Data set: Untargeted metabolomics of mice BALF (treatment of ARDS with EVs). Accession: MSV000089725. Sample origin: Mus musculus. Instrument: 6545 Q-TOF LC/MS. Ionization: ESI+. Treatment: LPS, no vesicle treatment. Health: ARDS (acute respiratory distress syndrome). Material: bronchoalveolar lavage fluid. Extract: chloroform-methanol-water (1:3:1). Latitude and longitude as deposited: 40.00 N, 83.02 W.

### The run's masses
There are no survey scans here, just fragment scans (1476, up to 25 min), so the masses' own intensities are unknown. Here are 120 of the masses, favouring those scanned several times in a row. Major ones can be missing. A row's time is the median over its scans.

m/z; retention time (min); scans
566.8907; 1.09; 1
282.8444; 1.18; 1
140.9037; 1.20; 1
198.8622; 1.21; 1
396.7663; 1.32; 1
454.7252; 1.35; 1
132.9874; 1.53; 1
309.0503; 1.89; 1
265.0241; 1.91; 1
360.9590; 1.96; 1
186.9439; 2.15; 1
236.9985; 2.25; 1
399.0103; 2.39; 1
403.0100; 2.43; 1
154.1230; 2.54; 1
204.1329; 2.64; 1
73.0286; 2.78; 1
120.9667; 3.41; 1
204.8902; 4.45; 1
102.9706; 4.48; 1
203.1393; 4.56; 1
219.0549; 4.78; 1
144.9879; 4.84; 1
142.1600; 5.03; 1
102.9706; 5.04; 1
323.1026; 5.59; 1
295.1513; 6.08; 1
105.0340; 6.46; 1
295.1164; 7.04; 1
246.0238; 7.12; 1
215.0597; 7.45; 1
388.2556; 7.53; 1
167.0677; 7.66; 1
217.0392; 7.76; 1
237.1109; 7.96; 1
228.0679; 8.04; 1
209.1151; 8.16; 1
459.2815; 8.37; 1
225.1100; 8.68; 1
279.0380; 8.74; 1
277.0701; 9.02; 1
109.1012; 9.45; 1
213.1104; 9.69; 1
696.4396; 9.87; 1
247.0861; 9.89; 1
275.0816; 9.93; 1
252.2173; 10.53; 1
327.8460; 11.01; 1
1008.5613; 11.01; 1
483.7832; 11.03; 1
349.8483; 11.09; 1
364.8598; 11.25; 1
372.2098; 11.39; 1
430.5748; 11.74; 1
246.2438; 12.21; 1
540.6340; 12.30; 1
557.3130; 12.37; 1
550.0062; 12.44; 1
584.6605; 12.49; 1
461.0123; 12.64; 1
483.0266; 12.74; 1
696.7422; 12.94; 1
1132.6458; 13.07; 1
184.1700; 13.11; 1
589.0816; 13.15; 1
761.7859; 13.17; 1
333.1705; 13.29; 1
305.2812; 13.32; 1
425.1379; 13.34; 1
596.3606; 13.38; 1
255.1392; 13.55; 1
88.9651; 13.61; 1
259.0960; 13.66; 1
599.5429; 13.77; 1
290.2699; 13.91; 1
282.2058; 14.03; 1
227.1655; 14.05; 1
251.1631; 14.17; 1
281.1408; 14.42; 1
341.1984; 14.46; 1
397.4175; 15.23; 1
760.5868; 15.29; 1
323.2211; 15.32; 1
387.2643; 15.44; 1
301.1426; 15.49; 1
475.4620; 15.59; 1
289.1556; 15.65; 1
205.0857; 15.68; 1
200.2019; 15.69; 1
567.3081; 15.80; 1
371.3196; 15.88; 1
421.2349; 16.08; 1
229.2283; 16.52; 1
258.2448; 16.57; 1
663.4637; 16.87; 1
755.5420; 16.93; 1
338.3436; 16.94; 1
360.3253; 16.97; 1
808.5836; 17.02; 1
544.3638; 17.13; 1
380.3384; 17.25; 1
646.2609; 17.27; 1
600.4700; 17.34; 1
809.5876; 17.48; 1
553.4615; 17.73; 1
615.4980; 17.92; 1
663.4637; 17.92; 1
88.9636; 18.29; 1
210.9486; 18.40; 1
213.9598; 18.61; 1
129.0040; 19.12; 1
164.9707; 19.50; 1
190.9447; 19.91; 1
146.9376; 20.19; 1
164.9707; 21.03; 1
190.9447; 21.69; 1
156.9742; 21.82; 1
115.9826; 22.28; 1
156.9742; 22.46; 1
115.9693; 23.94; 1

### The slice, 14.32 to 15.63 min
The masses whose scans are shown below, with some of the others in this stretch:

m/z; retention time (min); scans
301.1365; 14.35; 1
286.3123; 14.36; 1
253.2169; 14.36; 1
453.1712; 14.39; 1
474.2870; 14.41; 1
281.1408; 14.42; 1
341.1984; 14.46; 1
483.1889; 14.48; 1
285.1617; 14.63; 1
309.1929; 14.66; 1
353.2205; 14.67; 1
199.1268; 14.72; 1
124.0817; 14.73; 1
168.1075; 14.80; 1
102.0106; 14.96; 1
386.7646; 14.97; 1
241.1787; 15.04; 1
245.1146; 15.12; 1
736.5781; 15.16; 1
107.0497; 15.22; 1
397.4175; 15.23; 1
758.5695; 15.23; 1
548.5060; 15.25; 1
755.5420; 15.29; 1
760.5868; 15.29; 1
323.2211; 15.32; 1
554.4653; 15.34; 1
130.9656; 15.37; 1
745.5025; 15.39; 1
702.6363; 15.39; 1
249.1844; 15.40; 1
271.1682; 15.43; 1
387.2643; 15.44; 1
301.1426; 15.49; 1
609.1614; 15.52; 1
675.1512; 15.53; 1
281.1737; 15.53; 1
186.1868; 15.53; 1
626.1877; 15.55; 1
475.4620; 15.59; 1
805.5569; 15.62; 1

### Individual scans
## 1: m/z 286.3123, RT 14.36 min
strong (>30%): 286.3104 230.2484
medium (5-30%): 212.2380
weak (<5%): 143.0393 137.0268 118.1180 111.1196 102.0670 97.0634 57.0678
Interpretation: Ion C18H40NO+, likely [M+H]+ of C18H39NO; structure open. A better scan would help confirm this. Estimated probability 0.82.
Peaks:
  212.2380 C14H30N+ (loss of C4H10O)
  230.2484 C14H32NO+ (loss of C4H8)
  286.3104 C18H40NO+ precursor

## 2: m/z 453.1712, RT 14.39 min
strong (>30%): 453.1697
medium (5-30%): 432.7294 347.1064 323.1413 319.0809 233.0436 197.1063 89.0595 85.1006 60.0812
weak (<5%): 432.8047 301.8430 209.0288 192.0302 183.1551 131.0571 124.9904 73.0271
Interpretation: No annotation.

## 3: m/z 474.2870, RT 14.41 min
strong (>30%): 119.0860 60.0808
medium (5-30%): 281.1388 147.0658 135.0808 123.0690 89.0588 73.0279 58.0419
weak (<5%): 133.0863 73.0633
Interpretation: Formula candidates: C27H40NO6+, score 0.62. If C27H40NO6+: fragment formulas: 281.1388 C15H21O5+, 147.0658 C6H11O4+, 135.0808 C9H11O+, 119.0860 C9H11+, 73.0279 C3H5O2+, 60.0808 C3H10N+.

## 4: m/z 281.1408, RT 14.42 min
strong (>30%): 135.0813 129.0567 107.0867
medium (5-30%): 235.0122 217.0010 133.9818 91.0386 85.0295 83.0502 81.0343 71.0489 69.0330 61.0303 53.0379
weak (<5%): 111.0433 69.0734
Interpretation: Ion formula C15H21O5+; adduct and structure open. Estimated probability 1.00.
Peaks:
  53.0379 C4H5+
  69.0330 C4H5O+
  71.0489 C4H7O+
  81.0343 C5H5O+
  83.0502 C5H7O+ (loss of C10H14O4)
  85.0295 C4H5O2+ (loss of C11H16O3)
  91.0386 C3H7O3+ (loss of C12H14O2)
  107.0867 C8H11+ (loss of C7H10O5)
  111.0433 C6H7O2+ (loss of C9H14O3)
  135.0813 C9H11O+ (loss of C6H10O4)
Possible structures for C15H22O6 [M+H-H2O]+ (probability):
  0.18 Cc1ccc(C2OC(CO)C(O)C(C(O)CO)O2)cc1C
  0.08 Cc1ccc(C2OCC(O)C(C(O)C(O)CO)O2)cc1C
  0.74 not listed

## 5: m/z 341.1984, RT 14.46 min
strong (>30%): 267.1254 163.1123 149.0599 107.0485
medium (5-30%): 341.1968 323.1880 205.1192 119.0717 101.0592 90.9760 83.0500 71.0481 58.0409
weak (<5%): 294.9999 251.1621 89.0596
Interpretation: Ion C18H29O6+, likely [M+H]+ of C18H28O6; structure open. Estimated probability 0.98. Class: Benzene and substituted derivatives.
Peaks:
  71.0481 C4H7O+
  83.0500 C5H7O+
  89.0596 C4H9O2+
  101.0592 C5H9O2+
  107.0485 C7H7O+
  149.0599 C9H9O2+ (loss of C9H20O4)
  163.1123 C11H15O+ (loss of C7H14O5)
  323.1880 C18H27O5+ (loss of H2O)
  341.1968 C18H29O6+ precursor
Possible structures for C18H28O6 [M+H]+ (probability):
  0.21 CC(C)(C)c1cc(CCC(=O)OCC(CO)(CO)CO)ccc1O (in silico)
  0.79 not listed

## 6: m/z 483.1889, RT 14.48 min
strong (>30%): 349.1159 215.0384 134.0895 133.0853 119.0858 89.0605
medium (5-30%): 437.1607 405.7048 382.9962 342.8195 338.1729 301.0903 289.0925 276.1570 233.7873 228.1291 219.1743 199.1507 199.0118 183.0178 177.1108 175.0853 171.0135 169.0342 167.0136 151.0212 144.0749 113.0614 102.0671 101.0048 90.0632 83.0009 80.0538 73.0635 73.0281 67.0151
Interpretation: Not annotated.

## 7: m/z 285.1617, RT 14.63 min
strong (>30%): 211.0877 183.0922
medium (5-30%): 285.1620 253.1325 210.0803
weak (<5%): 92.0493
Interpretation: Ion C17H21N2O2+, likely [M+H]+ of C17H20N2O2; structure open. Estimated probability 0.96.
Peaks:
  92.0493 C6H6N+ (loss of C11H15NO2)
  183.0922 C12H11N2+ (loss of C5H10O2)
  211.0877 C13H11N2O+ (loss of C4H10O)
  253.1325 C16H17N2O+ (loss of CH4O)
  285.1620 C17H21N2O2+ precursor

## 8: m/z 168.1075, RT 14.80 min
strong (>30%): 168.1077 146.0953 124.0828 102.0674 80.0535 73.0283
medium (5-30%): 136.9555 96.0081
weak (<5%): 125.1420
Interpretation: Unknown.

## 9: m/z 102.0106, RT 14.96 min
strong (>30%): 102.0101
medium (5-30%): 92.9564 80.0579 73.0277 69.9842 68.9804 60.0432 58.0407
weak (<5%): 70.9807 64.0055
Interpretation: Losses from the precursor: CH4O to 69.9842.

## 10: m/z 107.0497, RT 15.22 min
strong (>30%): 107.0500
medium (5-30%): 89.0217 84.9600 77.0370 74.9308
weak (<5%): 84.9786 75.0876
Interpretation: Ion formula probably C7H7O+. May be an in-source fragment.

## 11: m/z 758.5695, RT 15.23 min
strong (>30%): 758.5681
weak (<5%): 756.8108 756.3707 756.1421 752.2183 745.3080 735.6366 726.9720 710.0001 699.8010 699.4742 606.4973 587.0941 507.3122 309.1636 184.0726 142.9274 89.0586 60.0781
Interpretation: Ion formula probably C42H81NO8P+.

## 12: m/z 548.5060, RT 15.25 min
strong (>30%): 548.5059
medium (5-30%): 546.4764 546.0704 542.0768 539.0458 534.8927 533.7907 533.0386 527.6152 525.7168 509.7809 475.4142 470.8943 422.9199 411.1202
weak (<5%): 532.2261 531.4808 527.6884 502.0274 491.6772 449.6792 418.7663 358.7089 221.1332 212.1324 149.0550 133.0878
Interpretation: Ion formula C35H66NO3+; adduct and structure open. A better scan would help confirm this.

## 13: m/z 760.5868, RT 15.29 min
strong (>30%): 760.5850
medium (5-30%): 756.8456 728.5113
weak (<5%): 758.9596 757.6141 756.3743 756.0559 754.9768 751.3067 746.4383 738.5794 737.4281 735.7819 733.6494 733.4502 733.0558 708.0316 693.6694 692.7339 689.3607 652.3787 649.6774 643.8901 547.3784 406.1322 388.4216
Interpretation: Ion formula probably C42H83NO8P+.

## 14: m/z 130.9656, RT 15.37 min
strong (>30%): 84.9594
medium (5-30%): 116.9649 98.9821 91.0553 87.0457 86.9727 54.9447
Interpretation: Reads as inorganic or metal-containing ion. A better scan would help confirm this. Estimated probability 0.58.

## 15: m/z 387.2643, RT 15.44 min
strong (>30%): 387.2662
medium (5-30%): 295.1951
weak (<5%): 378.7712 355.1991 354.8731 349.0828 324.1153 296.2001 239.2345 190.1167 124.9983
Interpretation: Formula candidates: C23H35N2O3+, score 0.08.

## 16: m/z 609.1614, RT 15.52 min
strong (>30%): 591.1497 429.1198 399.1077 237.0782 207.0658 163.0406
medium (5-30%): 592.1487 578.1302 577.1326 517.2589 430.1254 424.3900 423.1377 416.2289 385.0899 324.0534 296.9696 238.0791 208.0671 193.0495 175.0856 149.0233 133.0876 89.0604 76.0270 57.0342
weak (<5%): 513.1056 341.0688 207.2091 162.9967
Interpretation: Ion C31H29O13+, likely [M+H]+ of C31H28O13; structure open. Estimated probability 0.94.
Peaks:
  57.0342 C3H5O+
  89.0604 C4H9O2+
  149.0233 C8H5O3+
  193.0495 C10H9O4+
  207.0658 C11H11O4+
  341.0688 C18H13O7+
  385.0899 C20H17O8+
  399.1077 C21H19O8+
  429.1198 C22H21O9+ (loss of C9H8O4)
  513.1056 C25H21O12+ (loss of C6H8O)
  577.1326 C30H25O12+ (loss of CH4O)
  591.1497 C31H27O12+ (loss of H2O)

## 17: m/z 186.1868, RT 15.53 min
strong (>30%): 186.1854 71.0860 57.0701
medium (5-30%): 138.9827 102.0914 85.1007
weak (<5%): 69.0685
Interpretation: Ion formula C11H24NO+; adduct and structure open. Estimated probability 1.00.
Peaks:
  57.0701 C4H9+ (loss of C7H15NO)
  71.0860 C5H11+ (loss of C6H13NO)
  85.1007 C6H13+ (loss of C5H11NO)
  102.0914 C5H12NO+ (loss of C6H12)
  186.1854 C11H24NO+ precursor

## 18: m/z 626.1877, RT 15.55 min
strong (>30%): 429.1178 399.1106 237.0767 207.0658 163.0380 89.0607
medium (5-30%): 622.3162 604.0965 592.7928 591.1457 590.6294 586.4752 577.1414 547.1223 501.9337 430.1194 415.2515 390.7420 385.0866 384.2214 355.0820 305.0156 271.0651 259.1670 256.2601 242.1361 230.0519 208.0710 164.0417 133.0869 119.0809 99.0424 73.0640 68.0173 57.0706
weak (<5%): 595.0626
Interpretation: Appears at about the same time as scan 16, and together they fit one molecule, C31H28O13, as [M+H]+ there and [M+NH4]+ here. So this ion is probably C31H32NO13+.
Peaks:
  57.0706 C4H9+
  73.0640 C4H9O+
  89.0607 C4H9O2+
  133.0869 C6H13O3+
  163.0380 C9H7O3+
  207.0658 C11H11O4+
  230.0519 C5H12NO9+
  237.0767 C12H13O5+
  271.0651 C8H15O10+
  305.0156 C10H9O11+
  355.0820 C19H15O7+
  429.1178 C22H21O9+ (loss of C9H11NO4)
  547.1223 C29H23O11+
  591.1457 C31H27O12+ (loss of H2O + NH3)

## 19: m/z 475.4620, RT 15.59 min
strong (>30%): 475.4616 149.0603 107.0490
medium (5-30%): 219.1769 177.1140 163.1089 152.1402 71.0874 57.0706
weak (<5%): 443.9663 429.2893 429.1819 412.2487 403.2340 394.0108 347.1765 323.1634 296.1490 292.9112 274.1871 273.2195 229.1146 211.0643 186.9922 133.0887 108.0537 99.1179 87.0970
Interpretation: No annotation.

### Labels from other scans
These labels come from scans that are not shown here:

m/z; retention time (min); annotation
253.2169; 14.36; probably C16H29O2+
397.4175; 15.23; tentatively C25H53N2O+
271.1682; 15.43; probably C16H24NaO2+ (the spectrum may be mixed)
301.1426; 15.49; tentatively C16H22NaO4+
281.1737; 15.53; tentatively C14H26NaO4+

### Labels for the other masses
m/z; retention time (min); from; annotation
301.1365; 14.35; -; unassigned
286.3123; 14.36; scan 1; probably C18H39NO [M+H]+
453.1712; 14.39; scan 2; unassigned
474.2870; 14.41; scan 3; unassigned
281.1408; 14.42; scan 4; C15H21O5+
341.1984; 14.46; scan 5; probably C18H28O6 [M+H]+
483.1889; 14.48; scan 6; unassigned
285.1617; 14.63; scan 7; probably C17H20N2O2 [M+H]+
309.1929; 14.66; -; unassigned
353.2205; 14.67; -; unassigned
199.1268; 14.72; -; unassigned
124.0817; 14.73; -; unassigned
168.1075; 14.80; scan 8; unassigned
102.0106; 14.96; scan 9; unassigned
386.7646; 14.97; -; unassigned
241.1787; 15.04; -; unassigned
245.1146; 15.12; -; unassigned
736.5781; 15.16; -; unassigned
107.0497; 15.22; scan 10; tentatively C7H7O+
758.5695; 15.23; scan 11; tentatively C42H81NO8P+
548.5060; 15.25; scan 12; probably C35H66NO3+
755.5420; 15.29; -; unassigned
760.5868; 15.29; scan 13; tentatively C42H83NO8P+
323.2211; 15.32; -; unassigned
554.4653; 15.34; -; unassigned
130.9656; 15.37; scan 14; probably an inorganic or metal-containing ion
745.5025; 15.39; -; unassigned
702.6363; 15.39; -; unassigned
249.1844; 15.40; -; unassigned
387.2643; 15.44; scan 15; unassigned
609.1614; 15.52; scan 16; probably C31H28O13 [M+H]+
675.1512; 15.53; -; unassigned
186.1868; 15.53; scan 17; C11H24NO+
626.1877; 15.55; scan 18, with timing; probably [M+NH4]+ of the molecule that gives 609.1614 (C31H28O13)
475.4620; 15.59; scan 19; unassigned
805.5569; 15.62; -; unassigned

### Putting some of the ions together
- At 15.52 min, 2 masses probably come from one molecule, C31H28O13: 609.1614 [M+H]+ and 626.1877 [M+NH4]+.